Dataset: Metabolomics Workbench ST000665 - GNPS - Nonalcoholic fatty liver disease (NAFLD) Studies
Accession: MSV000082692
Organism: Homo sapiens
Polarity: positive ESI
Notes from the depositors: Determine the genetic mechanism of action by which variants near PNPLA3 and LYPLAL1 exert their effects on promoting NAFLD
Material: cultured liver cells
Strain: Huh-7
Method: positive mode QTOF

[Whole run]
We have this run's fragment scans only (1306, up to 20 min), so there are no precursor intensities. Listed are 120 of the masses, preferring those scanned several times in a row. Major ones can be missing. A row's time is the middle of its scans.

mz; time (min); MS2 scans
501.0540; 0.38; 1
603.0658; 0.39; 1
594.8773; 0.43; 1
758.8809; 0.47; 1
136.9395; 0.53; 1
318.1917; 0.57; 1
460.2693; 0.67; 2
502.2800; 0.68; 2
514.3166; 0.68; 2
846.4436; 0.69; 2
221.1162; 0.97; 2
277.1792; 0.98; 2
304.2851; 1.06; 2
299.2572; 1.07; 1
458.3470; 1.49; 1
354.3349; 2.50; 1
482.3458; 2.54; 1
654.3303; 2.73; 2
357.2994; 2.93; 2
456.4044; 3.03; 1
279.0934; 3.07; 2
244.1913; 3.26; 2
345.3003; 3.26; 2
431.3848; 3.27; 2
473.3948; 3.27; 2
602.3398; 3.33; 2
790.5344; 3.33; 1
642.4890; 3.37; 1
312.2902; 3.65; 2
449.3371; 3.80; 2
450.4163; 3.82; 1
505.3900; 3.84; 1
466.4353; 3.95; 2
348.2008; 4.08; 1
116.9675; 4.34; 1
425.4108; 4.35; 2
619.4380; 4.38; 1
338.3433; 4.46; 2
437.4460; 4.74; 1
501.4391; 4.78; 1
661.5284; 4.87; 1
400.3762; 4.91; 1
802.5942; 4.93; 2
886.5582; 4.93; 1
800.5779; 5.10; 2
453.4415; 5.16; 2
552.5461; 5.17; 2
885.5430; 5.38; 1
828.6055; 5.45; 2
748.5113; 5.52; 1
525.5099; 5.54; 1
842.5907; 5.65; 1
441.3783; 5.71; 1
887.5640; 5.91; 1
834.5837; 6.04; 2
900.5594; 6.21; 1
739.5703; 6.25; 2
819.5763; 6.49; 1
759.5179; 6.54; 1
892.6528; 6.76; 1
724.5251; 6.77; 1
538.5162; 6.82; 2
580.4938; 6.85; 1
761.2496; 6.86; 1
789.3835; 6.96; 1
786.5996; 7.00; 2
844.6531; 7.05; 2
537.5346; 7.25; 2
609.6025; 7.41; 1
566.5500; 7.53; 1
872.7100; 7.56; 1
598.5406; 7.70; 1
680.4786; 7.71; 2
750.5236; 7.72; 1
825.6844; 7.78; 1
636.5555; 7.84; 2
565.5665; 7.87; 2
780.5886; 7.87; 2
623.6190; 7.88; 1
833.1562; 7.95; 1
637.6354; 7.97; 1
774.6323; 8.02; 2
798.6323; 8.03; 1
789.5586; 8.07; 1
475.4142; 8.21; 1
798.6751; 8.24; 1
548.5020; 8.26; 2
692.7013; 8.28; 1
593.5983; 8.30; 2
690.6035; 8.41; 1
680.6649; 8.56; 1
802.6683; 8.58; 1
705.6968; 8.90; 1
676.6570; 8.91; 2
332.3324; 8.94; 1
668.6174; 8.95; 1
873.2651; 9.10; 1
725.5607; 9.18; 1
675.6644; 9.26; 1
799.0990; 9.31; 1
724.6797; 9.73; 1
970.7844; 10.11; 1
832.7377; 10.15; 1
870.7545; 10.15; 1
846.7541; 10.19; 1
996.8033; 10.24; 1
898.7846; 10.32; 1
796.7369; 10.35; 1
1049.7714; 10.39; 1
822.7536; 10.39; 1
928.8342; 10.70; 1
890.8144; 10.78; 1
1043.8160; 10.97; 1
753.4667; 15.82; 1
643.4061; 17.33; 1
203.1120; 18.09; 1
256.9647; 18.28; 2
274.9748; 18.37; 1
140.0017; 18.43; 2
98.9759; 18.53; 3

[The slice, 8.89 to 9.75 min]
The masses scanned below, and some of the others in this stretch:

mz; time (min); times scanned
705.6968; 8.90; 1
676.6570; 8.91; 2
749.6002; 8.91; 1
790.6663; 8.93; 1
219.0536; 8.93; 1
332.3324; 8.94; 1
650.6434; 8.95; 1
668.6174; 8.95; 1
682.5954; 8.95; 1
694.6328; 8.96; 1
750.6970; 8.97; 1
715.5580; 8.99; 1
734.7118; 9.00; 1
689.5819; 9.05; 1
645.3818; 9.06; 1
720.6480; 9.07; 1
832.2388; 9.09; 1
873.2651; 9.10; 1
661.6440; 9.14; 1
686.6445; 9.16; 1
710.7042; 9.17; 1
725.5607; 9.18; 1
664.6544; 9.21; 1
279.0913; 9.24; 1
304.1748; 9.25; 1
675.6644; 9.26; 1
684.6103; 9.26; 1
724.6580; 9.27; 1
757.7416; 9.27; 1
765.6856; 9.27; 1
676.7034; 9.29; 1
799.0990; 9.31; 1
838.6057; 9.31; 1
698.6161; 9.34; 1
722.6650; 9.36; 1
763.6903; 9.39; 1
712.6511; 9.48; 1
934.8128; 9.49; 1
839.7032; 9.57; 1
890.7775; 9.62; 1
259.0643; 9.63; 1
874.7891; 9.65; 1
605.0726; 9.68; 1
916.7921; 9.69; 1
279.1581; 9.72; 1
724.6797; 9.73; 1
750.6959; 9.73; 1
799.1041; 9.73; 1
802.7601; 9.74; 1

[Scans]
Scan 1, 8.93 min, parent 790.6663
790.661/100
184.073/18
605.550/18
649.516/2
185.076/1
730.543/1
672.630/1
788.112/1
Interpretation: ether phosphatidylcholine; PC O-37:0; C45H92NO7P; [M+H]+.
Peak assignments:
184.073 = C5H15NO4P+
649.516 = C36H74O7P+ loss of C9H19N
790.661 = C45H93NO7P+ precursor

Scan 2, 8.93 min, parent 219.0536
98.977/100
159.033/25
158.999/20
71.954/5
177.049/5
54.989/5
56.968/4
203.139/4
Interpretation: Reads as metal adduct ion. Estimated probability 0.60.

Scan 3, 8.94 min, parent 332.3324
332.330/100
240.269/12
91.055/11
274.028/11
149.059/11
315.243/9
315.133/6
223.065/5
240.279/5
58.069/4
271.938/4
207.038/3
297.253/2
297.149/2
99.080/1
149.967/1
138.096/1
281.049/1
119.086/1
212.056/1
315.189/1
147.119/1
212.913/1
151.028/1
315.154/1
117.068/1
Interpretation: Tentatively Benzyl-dimethyl-tetradecylammonium, CCCCCCCCCCCCCC[N+](C)(C)Cc1ccccc1 or a related isomer (C23H42N, [M]+).

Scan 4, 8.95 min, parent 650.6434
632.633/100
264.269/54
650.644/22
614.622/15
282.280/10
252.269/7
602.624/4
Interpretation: [M+H]+ of Cer 18:1;O2/24:0, C42H83NO3 (rule-based lipid annotation).
Peak assignments:
252.269 = C17H34N+
264.269 = C18H34N+
282.280 = C18H36NO+
602.624 = C41H80NO+ loss of CH4O2
614.622 = C42H80NO+ loss of 2 H2O
632.633 = C42H82NO2+ loss of H2O
650.644 = C42H84NO3+ precursor

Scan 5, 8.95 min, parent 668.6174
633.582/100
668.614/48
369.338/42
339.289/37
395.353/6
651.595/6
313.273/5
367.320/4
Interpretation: The fragments point to diacylglycerol: DG 18:1_20:0, C41H78O5, [M+NH4]+.
Peak assignments:
313.273 = C19H37O3+
339.289 = C21H39O3+
369.338 = C23H45O3+
395.353 = C25H47O3+
633.582 = C41H77O4+ loss of H2O + NH3
651.595 = C41H79O5+ loss of NH3
668.614 = C41H82NO5+ precursor

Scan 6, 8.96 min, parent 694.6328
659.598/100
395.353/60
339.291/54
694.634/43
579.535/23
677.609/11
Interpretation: Level 3: DG 18:1_22:1 | C43H80O5 | [M+NH4]+.
Peak assignments:
339.291 = C21H39O3+
395.353 = C25H47O3+
579.535 = C37H71O4+ loss of C6H13NO
659.598 = C43H79O4+ loss of H2O + NH3
677.609 = C43H81O5+ loss of NH3
694.634 = C43H84NO5+ precursor

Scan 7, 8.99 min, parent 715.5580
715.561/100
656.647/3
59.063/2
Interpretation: Comes out with scan 6, and the two masses fit one molecule, C43H80O5, as [M+NH4]+ there and [M+K]+ here. So this ion is probably C43H80KO5+.

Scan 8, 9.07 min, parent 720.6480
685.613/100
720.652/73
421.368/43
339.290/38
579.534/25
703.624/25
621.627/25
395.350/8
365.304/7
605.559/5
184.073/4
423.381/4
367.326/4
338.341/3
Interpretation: [M+NH4]+ of DG 18:1_24:2, C45H82O5 (rule-based lipid annotation).
Peak assignments:
339.290 = C21H39O3+
365.304 = C23H41O3+
395.350 = C25H47O3+
421.368 = C27H49O3+
423.381 = C27H51O3+
579.534 = C37H71O4+ loss of C8H15NO
685.613 = C45H81O4+ loss of H2O + NH3
703.624 = C45H83O5+ loss of NH3
720.652 = C45H86NO5+ precursor

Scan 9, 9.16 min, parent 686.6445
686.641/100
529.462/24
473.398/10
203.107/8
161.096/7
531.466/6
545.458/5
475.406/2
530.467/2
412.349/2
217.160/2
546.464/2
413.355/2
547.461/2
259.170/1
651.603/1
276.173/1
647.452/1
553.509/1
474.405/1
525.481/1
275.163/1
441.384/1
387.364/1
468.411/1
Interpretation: A weak lead: Cer 43:1;O2, C43H85NO3, [M+Na]+. This ion alone may not settle the call. Estimated probability 0.50.
Peak assignments:
161.096 = C11H13O+
217.160 = C15H21O+
473.398 = C29H54NaO3+
529.462 = C33H62NaO3+ loss of C10H23N
686.641 = C43H85NNaO3+ precursor

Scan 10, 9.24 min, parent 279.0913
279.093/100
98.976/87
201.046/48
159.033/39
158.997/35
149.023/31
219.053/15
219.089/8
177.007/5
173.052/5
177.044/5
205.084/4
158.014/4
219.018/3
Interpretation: Reads as metal adduct ion. Estimated probability 0.56.

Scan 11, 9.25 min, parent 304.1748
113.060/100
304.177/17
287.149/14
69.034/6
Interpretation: The ion is C14H26NO6+. Estimated probability 1.00. Class: Carboxylic acids and derivatives.
Peak assignments:
69.034 = C4H5O+
113.060 = C6H9O2+ loss of C8H17NO4
287.149 = C14H23O6+ loss of NH3
304.177 = C14H26NO6+ precursor

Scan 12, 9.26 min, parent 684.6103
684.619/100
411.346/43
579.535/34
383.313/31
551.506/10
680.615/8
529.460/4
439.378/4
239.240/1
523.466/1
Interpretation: Level 3: TG 38:0 | C41H78O6 | [M+NH4]+.
Peak assignments:
411.346 = C25H47O4+
439.378 = C27H51O4+
551.506 = C35H67O4+ loss of C6H15NO2
579.535 = C37H71O4+ loss of C4H11NO2
684.619 = C41H82NO6+ precursor

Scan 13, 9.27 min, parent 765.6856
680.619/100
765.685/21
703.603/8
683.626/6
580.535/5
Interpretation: Best ion formula, uncertain: C50H89N2O3+. This ion alone may not settle the call. Estimated probability 0.86.
Peak assignments:
680.619 = C45H80N2O2+•
683.626 = C48H79N2+
765.685 = C50H89N2O3+ precursor

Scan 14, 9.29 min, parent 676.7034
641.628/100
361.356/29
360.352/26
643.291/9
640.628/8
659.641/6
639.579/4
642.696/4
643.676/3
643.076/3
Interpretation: Reads as inorganic or metal-containing ion. Estimated probability 0.80.

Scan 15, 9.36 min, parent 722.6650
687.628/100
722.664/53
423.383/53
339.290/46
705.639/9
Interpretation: DG 18:1_24:1, C45H84O5, [M+NH4]+; diacylglycerol by its class-specific fragments.
Peak assignments:
339.290 = C21H39O3+
423.383 = C27H51O3+
687.628 = C45H83O4+ loss of H2O + NH3
705.639 = C45H85O5+ loss of NH3
722.664 = C45H88NO5+ precursor

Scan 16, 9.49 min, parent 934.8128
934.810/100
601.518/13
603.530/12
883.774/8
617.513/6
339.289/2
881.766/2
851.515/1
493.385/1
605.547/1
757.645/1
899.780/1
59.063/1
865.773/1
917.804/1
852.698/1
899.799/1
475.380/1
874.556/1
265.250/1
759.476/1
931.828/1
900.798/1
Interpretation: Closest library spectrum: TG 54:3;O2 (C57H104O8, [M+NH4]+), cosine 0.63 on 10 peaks; too weak to name it.

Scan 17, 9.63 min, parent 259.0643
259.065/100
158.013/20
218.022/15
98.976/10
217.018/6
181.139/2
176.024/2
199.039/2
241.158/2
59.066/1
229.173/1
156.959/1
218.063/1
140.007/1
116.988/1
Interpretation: Reads as iron adduct ion (FeC13H17NO+). Estimated probability 0.67.

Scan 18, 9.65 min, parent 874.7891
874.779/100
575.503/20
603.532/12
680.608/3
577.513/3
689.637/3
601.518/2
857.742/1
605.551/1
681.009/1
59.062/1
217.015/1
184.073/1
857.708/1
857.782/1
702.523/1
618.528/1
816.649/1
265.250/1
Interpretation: Level 3: TG 52:3 | C55H100O6 | [M+NH4]+.
Peak assignments:
575.503 = C37H67O4+
601.518 = C39H69O4+
603.532 = C39H71O4+
605.551 = C39H73O4+
689.637 = C44H83NO4+•
874.779 = C55H104NO6+ precursor

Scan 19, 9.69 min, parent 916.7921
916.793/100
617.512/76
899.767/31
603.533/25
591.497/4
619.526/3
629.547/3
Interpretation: C57H106NO7+; most likely C57H102O7 as [M+NH4]+. No structure assigned. Estimated probability 0.96. Class: Glycerolipids.
Peak assignments:
591.497 = C37H67O5+
603.533 = C39H71O4+
617.512 = C39H69O5+
899.767 = C57H103O7+ loss of NH3
916.793 = C57H106NO7+ precursor

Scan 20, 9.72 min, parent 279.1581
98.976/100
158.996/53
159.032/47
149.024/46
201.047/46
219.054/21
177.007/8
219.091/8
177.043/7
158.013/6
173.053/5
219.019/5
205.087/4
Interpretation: Reads as calcium adduct ion (CaC10H27N2O4+). Estimated probability 0.73.

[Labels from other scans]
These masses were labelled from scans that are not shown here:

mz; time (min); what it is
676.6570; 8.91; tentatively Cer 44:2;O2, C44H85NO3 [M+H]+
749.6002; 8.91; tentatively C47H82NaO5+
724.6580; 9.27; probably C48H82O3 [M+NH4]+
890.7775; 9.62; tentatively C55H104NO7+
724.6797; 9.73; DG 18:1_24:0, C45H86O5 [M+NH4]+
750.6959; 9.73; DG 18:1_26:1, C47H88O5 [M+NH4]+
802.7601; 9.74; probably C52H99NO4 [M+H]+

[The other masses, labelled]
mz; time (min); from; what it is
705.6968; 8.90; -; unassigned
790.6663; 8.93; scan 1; PC O-37:0, C45H92NO7P [M+H]+
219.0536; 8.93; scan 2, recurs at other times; probably a metal adduct ion (perhaps background, or a peak's tail)
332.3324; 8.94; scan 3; tentatively Benzyl-dimethyl-tetradecylammonium or an isomer, C23H42N [M]+, usually a lab contaminant
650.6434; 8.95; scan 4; Cer 18:1;O2/24:0, C42H83NO3 [M+H]+
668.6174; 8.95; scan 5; DG 18:1_20:0, C41H78O5 [M+NH4]+
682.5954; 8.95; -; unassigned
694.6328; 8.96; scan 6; DG 18:1_22:1, C43H80O5 [M+NH4]+
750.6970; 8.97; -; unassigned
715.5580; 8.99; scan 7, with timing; probably [M+K]+ of the molecule that gives 694.6328 (DG 18:1_22:1)
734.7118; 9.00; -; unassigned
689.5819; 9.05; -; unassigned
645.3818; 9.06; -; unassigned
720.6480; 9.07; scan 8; DG 18:1_24:2, C45H82O5 [M+NH4]+
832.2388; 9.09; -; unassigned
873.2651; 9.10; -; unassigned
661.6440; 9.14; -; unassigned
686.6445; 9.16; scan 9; tentatively Cer 43:1;O2, C43H85NO3 [M+Na]+
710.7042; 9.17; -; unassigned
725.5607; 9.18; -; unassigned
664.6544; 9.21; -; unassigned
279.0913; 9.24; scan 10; probably a metal adduct ion
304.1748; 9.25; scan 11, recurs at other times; C14H26NO6+ (perhaps background, or a peak's tail)
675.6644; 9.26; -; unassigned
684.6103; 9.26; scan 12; TG 38:0, C41H78O6 [M+NH4]+
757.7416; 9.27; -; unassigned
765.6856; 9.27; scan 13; tentatively C50H89N2O3+
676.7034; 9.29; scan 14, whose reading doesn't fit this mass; unassigned
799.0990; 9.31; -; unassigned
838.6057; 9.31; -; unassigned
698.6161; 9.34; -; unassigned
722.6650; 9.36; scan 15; DG 18:1_24:1, C45H84O5 [M+NH4]+
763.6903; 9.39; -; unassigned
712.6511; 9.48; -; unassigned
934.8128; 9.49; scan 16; unassigned
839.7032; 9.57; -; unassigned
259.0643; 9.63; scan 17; probably an iron adduct ion
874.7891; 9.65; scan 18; TG 52:3, C55H100O6 [M+NH4]+
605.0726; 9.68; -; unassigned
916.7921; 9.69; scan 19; probably C57H102O7 [M+NH4]+
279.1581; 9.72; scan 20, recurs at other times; probably a calcium adduct ion (perhaps background, or a peak's tail)
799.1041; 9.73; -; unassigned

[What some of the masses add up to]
- At 8.96 min, 2 masses probably come from one molecule, DG 18:1_22:1 (C43H80O5): 694.6328 [M+NH4]+ and 715.5580 [M+K]+.